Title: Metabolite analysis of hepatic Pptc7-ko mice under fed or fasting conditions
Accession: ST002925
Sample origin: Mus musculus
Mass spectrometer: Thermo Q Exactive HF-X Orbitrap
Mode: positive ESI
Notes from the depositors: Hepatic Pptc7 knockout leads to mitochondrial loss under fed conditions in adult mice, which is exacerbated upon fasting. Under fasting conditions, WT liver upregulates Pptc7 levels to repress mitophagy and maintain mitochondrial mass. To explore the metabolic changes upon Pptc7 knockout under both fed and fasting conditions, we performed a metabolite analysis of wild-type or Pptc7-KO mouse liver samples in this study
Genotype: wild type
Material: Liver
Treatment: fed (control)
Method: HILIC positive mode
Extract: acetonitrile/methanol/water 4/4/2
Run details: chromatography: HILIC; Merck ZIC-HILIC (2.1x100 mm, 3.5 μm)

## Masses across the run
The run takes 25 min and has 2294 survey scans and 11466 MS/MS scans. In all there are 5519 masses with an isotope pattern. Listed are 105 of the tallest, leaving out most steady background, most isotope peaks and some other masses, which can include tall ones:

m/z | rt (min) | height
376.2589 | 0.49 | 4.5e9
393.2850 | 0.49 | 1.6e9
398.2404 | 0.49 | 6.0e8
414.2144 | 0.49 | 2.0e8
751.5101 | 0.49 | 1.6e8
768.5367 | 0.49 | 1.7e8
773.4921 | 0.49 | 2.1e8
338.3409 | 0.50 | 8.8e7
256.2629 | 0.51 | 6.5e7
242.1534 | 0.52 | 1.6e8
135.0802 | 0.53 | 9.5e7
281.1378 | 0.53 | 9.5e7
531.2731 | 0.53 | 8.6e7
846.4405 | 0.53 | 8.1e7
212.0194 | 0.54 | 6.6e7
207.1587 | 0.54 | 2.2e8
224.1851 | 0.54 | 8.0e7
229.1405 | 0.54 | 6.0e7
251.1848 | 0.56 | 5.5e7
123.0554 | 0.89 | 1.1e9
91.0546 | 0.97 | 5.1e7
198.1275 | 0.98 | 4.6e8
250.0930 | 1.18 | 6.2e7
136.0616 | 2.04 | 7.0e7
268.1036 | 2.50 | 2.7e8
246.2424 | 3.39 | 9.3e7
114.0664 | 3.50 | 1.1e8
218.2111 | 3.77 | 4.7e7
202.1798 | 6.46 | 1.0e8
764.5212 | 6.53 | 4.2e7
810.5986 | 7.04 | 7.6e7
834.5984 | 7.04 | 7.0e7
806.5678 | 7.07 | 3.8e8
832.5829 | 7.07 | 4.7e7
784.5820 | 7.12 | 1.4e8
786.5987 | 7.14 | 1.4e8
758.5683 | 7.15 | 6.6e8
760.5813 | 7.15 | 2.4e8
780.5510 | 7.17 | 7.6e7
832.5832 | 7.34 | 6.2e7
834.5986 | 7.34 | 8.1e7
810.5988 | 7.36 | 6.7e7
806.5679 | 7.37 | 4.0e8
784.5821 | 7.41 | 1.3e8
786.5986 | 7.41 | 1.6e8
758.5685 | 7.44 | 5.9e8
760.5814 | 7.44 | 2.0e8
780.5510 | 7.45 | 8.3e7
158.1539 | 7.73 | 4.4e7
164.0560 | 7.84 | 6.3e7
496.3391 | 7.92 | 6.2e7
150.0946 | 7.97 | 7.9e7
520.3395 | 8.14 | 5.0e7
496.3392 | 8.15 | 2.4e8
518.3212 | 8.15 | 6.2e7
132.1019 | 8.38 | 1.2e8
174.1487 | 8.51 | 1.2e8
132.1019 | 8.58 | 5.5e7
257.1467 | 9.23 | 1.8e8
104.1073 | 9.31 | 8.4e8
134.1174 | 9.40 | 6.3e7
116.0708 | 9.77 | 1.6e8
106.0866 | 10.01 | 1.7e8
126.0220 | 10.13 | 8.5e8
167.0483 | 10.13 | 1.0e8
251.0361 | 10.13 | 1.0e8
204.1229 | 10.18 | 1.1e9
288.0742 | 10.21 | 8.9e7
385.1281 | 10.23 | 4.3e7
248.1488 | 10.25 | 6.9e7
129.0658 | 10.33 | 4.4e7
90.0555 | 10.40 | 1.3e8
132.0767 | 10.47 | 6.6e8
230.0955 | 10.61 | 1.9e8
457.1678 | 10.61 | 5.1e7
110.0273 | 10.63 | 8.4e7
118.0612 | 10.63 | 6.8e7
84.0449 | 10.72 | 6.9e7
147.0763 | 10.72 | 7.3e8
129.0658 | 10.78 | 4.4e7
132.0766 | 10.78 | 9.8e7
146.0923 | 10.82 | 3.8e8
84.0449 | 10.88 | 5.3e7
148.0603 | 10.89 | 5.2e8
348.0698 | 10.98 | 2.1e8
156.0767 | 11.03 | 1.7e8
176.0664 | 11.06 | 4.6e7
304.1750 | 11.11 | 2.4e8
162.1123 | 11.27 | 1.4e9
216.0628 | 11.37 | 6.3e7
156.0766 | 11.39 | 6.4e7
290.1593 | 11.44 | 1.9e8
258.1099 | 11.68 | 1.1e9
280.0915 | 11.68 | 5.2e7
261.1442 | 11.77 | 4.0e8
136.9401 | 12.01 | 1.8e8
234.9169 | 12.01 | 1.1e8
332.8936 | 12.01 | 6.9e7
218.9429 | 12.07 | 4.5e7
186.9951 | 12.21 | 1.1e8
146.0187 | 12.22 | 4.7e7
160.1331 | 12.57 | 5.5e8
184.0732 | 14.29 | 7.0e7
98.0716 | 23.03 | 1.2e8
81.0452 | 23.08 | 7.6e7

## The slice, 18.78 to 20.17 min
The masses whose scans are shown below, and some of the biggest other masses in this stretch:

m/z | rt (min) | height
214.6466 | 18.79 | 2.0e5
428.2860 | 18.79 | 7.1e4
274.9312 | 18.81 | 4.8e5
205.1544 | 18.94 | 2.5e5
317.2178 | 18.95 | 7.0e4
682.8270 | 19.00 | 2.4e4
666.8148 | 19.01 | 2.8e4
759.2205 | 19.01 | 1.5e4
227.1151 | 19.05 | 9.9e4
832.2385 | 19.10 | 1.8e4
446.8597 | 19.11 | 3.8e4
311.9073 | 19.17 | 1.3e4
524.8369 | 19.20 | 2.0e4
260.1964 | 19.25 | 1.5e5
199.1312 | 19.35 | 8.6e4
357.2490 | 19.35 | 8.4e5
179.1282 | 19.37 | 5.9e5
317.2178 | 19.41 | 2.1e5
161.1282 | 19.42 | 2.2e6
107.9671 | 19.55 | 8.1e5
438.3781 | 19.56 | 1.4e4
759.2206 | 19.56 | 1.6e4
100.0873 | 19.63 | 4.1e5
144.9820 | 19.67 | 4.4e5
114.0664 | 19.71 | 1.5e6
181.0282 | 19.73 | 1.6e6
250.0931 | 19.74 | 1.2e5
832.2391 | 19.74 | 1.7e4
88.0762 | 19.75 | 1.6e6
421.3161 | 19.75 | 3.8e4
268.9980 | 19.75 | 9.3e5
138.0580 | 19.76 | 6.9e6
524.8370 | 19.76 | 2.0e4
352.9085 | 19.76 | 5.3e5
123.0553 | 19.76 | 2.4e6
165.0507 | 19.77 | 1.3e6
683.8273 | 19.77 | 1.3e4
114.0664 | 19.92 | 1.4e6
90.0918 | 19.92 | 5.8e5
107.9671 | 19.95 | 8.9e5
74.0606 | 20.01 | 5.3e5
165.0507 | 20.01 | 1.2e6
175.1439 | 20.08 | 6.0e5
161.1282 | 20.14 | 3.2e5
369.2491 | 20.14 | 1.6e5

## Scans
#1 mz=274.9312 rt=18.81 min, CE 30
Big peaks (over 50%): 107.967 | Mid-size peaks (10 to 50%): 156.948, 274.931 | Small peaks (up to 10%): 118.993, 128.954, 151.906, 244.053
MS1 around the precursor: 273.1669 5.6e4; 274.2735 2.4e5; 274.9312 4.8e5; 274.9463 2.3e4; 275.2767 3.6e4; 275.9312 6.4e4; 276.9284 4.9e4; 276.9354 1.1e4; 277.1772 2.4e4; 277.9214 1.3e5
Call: Likely inorganic or metal-containing ion. Estimated probability 0.65.

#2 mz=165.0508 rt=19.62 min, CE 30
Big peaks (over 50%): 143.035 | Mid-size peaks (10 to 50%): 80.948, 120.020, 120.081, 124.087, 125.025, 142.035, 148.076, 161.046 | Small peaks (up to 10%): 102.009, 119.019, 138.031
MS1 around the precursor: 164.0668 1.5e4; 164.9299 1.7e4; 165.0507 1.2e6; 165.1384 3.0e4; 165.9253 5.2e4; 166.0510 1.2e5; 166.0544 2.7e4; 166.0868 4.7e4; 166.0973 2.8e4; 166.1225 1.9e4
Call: Likely magnesium adduct ion: MgC6H9N2O2+. A better scan would help confirm this. Estimated probability 0.92.

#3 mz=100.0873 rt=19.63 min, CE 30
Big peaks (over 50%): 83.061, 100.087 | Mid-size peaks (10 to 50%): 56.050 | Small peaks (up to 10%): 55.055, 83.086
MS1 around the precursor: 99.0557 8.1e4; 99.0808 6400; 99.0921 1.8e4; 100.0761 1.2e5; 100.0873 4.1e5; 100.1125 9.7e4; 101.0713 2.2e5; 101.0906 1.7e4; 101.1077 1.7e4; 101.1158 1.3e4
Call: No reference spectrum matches. No formula scored well. Precursor loses NH3 to 83.061. Low-mass fragments fit 83.086 C6H11+, 83.061 C4H7N2+.

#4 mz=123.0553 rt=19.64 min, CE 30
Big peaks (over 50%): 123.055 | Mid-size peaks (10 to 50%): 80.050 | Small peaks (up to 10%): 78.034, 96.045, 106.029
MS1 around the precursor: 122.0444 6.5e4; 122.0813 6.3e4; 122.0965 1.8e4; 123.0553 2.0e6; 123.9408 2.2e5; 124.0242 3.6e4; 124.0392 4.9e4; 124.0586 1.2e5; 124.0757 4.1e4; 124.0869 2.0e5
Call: Tentatively Nicotinamide, NC(=O)c1cccnc1 (C6H6N2O, [M+H]+). Estimated probability 0.65. Likely class: Pyridines and derivatives.
Ranked candidates for C6H6N2O [M+H]+:
- 65% Nicotinamide, NC(=O)c1cccnc1
- 35% something else
Assigned peaks:
- 78.034 C5H4N+ loss of CH3NO
- 80.050 C5H6N+ loss of HNCO
- 96.045 C5H6NO+ loss of HCN
- 106.029 C6H4NO+ loss of NH3
- 123.055 precursor

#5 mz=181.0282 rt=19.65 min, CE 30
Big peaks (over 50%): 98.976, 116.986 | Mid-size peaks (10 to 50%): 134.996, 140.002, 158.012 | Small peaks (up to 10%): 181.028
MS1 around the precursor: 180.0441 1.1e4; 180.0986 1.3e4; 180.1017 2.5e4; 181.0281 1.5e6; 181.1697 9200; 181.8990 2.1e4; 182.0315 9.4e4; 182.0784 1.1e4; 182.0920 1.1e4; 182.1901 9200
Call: Likely calcium adduct ion: CaC6H9N2O2+. Estimated probability 0.89.

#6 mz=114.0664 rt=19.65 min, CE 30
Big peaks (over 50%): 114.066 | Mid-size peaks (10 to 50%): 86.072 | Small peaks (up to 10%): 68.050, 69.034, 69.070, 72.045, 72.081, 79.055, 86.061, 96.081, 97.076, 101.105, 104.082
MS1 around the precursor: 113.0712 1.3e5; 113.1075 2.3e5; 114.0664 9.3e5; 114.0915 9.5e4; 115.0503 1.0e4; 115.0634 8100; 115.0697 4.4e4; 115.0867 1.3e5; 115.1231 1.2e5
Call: Tentatively Creatinine, CN1CC(=O)NC1=N or a related isomer (C4H7N3O, [M+H]+). Estimated probability 0.53. Likely class: Carboxylic acids and derivatives.
Ranked candidates:
- 38% Creatinine, CN1CC(=O)NC1=N as [M+H]+
- 7% Creatine, CN(CC(=O)O)C(=N)N as [M+H-H2O]+
- 55% something else
Assigned peaks:
- 72.045 C3H6NO+ loss of CH2N2
- 86.072 C3H8N3+ loss of CO
- 114.066 precursor

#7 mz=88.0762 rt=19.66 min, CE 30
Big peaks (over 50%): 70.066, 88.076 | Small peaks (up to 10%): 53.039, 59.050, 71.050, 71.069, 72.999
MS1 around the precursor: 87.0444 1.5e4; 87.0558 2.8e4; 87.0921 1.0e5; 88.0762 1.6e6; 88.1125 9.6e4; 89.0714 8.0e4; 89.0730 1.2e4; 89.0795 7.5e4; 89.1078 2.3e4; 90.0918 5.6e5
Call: Ion C4H10NO+, likely [M+H]+ of C4H9NO; structure open. Estimated probability 0.86.
Ranked candidates for C4H9NO [M+H]+:
- 12% 3-aminobut-3-en-2-ol, C=C(N)C(C)O
- 4% 1-aminobut-3-en-1-ol, C=CCC(N)O
- 4% 2-methylazetidin-2-ol, CC1(O)CCN1
- 80% something else
Assigned peaks:
- 53.039 C4H5+ loss of H2O + NH3
- 59.050 C3H7O+ loss of CH3N
- 70.066 C4H8N+ loss of H2O
- 71.050 C4H7O+ loss of NH3
- 88.076 precursor

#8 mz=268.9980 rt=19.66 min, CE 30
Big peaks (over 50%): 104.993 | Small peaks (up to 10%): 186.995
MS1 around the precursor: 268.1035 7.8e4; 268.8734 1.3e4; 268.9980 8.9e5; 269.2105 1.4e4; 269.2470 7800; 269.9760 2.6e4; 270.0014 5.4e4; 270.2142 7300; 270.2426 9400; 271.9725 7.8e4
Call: Likely salt cluster ion: C6H9O6Na4+. Estimated probability 0.97.

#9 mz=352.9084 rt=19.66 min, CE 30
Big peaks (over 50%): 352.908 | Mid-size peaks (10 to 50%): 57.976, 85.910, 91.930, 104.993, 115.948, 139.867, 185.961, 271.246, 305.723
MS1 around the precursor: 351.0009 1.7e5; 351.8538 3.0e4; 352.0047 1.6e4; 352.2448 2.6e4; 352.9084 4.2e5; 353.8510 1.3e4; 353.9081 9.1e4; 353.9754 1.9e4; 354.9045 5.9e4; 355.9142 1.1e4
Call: Likely inorganic or metal-containing ion. Estimated probability 0.65.

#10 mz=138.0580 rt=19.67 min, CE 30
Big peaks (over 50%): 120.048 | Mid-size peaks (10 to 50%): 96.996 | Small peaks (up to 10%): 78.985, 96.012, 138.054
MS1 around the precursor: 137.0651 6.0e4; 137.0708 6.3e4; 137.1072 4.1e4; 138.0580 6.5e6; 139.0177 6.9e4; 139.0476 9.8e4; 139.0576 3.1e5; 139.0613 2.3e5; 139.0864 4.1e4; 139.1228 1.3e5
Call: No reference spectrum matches. Candidate ion formulas, none certain: C4H12NO2S+ 0.84. Top candidate: [M+H]+ of C4H11NO2S. If C4H12NO2S+: assigned ions: 120.048 C4H10NOS+, 96.012 CH6NO2S+, 78.985 CH3O2S+. Precursor loses H2O to 120.048.

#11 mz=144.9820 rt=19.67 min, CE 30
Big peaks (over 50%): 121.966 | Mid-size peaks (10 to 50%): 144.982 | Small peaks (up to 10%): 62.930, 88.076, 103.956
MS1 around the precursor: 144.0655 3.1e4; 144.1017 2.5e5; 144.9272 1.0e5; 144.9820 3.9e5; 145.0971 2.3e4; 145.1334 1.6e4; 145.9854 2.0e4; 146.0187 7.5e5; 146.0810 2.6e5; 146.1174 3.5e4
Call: Likely inorganic or metal-containing ion. A better scan would help confirm this. Estimated probability 0.78.

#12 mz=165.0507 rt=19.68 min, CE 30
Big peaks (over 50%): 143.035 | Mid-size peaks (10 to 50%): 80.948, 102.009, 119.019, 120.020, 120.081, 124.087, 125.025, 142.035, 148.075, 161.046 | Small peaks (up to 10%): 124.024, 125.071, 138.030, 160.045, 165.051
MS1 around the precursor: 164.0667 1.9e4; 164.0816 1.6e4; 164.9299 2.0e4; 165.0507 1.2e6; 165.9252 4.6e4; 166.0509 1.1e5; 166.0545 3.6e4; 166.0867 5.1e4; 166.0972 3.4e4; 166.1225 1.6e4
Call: Likely magnesium adduct ion: MgC6H9N2O2+. A better scan would help confirm this. Estimated probability 0.92.

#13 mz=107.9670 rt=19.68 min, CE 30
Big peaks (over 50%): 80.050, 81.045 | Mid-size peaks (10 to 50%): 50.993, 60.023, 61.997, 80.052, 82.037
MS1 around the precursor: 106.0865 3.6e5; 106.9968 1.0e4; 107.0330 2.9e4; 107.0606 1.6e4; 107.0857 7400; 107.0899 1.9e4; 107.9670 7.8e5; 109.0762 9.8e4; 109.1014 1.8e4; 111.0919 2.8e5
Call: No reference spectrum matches. No formula scored well.

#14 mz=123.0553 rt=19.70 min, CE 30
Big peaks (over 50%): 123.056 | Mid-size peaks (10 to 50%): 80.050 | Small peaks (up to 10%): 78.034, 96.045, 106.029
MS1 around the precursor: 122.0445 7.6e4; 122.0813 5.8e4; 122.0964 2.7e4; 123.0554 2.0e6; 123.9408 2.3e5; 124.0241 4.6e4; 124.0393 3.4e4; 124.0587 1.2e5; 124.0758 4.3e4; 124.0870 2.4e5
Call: Tentatively Nicotinamide, NC(=O)c1cccnc1 (C6H6N2O, [M+H]+). Estimated probability 0.65. Likely class: Pyridines and derivatives.
Ranked candidates for C6H6N2O [M+H]+:
- 65% Nicotinamide, NC(=O)c1cccnc1
- 35% something else
Assigned peaks:
- 78.034 C5H4N+ loss of CH3NO
- 80.050 C5H6N+ loss of HNCO
- 96.045 C5H6NO+ loss of HCN
- 106.029 C6H4NO+ loss of NH3
- 123.056 precursor

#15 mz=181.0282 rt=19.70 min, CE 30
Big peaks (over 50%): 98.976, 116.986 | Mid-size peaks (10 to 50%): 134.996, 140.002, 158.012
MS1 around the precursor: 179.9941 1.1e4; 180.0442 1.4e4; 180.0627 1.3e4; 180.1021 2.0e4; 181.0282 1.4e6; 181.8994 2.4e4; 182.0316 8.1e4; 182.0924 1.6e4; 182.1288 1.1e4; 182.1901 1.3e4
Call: Likely calcium adduct ion: CaC6H9N2O2+. Estimated probability 0.89.

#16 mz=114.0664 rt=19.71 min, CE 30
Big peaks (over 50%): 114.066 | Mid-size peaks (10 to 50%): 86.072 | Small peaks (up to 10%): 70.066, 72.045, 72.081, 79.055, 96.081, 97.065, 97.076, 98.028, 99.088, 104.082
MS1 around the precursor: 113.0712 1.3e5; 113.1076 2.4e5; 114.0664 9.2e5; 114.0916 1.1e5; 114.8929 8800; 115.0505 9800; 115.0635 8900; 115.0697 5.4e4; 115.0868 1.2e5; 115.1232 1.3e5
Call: Tentatively Creatinine, CN1CC(=O)NC1=N or a related isomer (C4H7N3O, [M+H]+). Estimated probability 0.54.
Ranked candidates:
- 38% Creatinine, CN1CC(=O)NC1=N as [M+H]+
- 7% Creatine, CN(CC(=O)O)C(=N)N as [M+H-H2O]+
- 55% something else
Assigned peaks:
- 72.045 C3H6NO+ loss of CH2N2
- 86.072 C3H8N3+ loss of CO
- 114.066 precursor

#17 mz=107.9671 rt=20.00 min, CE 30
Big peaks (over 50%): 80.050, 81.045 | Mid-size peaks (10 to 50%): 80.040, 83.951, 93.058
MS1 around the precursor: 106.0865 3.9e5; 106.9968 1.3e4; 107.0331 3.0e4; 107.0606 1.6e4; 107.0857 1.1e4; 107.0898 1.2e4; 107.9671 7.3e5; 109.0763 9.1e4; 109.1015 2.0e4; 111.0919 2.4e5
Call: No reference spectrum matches. No formula scored well.

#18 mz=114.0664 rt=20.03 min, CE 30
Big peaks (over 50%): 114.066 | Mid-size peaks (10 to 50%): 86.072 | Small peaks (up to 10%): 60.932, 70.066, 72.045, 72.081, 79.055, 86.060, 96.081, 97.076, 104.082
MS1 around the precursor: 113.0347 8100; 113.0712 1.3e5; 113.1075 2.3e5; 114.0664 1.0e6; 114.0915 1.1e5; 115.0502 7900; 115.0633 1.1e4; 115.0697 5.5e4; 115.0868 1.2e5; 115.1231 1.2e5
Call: Tentatively Creatinine, CN1CC(=O)NC1=N or a related isomer (C4H7N3O, [M+H]+). Estimated probability 0.53. Likely class: Carboxylic acids and derivatives.
Ranked candidates:
- 38% Creatinine, CN1CC(=O)NC1=N as [M+H]+
- 7% Creatine, CN(CC(=O)O)C(=N)N as [M+H-H2O]+
- 55% something else
Assigned peaks:
- 72.045 C3H6NO+ loss of CH2N2
- 86.072 C3H8N3+ loss of CO
- 114.066 precursor

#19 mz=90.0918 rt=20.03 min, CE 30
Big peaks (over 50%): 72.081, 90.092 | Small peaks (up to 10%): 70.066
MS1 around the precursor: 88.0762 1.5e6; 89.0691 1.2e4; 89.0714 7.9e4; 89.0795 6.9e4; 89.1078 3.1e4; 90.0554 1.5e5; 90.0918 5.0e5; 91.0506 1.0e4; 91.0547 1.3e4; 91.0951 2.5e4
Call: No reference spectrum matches. No formula scored well. Precursor loses H2O to 72.081.

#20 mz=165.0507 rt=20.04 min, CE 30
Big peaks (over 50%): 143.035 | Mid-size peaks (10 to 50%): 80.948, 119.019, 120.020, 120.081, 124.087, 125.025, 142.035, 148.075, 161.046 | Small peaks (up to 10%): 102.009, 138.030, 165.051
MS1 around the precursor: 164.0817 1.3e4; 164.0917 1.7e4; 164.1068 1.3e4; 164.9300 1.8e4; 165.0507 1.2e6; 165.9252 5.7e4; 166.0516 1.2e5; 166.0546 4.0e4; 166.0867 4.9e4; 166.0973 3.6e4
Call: Likely magnesium adduct ion: MgC6H9N2O2+. A better scan would help confirm this. Estimated probability 0.92.

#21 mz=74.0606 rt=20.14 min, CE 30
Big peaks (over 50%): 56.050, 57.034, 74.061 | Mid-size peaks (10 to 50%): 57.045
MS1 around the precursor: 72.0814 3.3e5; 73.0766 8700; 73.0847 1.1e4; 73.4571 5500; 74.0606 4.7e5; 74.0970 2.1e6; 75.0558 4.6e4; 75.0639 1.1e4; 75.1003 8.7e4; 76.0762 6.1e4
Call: Ion formula probably C3H8NO+. Estimated probability 0.83. The spectrum may be mixed.
Ranked candidates for C3H7NO [M+H]+:
- 9% 2-aminoprop-2-en-1-ol, C=C(N)CO
- 8% N-Methylacetamide, CNC(C)=O
- 7% Propanamide, CCC(N)=O
- 6% Aminoacetone, CC(=O)CN
- 6% 3-aminoprop-2-en-1-ol, NC=CCO
- 64% something else
Assigned peaks:
- 56.050 C3H6N+ loss of H2O
- 57.034 C3H5O+ loss of NH3
- 74.061 precursor

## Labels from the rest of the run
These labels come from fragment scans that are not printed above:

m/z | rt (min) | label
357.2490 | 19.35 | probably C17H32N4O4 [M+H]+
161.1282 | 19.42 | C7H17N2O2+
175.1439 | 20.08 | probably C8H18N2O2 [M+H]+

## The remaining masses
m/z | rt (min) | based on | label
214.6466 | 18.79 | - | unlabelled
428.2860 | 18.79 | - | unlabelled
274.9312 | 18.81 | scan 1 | probably an inorganic or metal-containing ion
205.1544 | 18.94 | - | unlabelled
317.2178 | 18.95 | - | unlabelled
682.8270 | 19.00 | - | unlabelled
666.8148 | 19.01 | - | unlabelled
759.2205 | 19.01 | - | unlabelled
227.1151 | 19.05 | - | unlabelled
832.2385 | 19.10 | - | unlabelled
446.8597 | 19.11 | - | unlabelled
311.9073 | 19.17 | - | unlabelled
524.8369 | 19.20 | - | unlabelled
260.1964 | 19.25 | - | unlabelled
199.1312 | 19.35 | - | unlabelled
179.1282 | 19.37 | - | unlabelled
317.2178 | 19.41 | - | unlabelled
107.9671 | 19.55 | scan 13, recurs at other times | unlabelled (perhaps background, or a peak's tail)
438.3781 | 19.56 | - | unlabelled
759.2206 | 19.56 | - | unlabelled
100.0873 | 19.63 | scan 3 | unlabelled
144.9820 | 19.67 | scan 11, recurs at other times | probably an inorganic or metal-containing ion (perhaps background, or a peak's tail)
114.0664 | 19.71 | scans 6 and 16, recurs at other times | tentatively Creatinine or an isomer, C4H7N3O [M+H]+ (perhaps background, or a peak's tail)
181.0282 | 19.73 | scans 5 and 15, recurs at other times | probably a calcium adduct ion (perhaps background, or a peak's tail)
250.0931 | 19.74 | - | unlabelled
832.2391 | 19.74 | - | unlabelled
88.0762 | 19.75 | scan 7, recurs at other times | probably C4H9NO [M+H]+ (perhaps background, or a peak's tail)
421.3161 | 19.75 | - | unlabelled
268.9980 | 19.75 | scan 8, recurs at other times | probably a salt cluster ion (perhaps background, or a peak's tail)
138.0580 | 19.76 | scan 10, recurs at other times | unlabelled (perhaps background, or a peak's tail)
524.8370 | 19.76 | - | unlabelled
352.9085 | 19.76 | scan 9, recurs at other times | probably an inorganic or metal-containing ion (perhaps background, or a peak's tail)
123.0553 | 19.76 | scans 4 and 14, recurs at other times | tentatively Nicotinamide, C6H6N2O [M+H]+ (perhaps background, or a peak's tail)
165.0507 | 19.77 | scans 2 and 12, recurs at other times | probably a magnesium adduct ion (perhaps background, or a peak's tail)
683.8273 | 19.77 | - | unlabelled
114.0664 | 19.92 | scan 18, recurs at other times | tentatively Creatinine or an isomer, C4H7N3O [M+H]+ (perhaps background, or a peak's tail)
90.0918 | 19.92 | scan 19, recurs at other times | unlabelled (perhaps background, or a peak's tail)
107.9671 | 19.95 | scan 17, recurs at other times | unlabelled (perhaps background, or a peak's tail)
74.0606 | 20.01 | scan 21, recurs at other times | tentatively C3H8NO+ (the spectrum may be mixed) (perhaps background, or a peak's tail)
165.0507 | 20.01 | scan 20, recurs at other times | probably a magnesium adduct ion (perhaps background, or a peak's tail)
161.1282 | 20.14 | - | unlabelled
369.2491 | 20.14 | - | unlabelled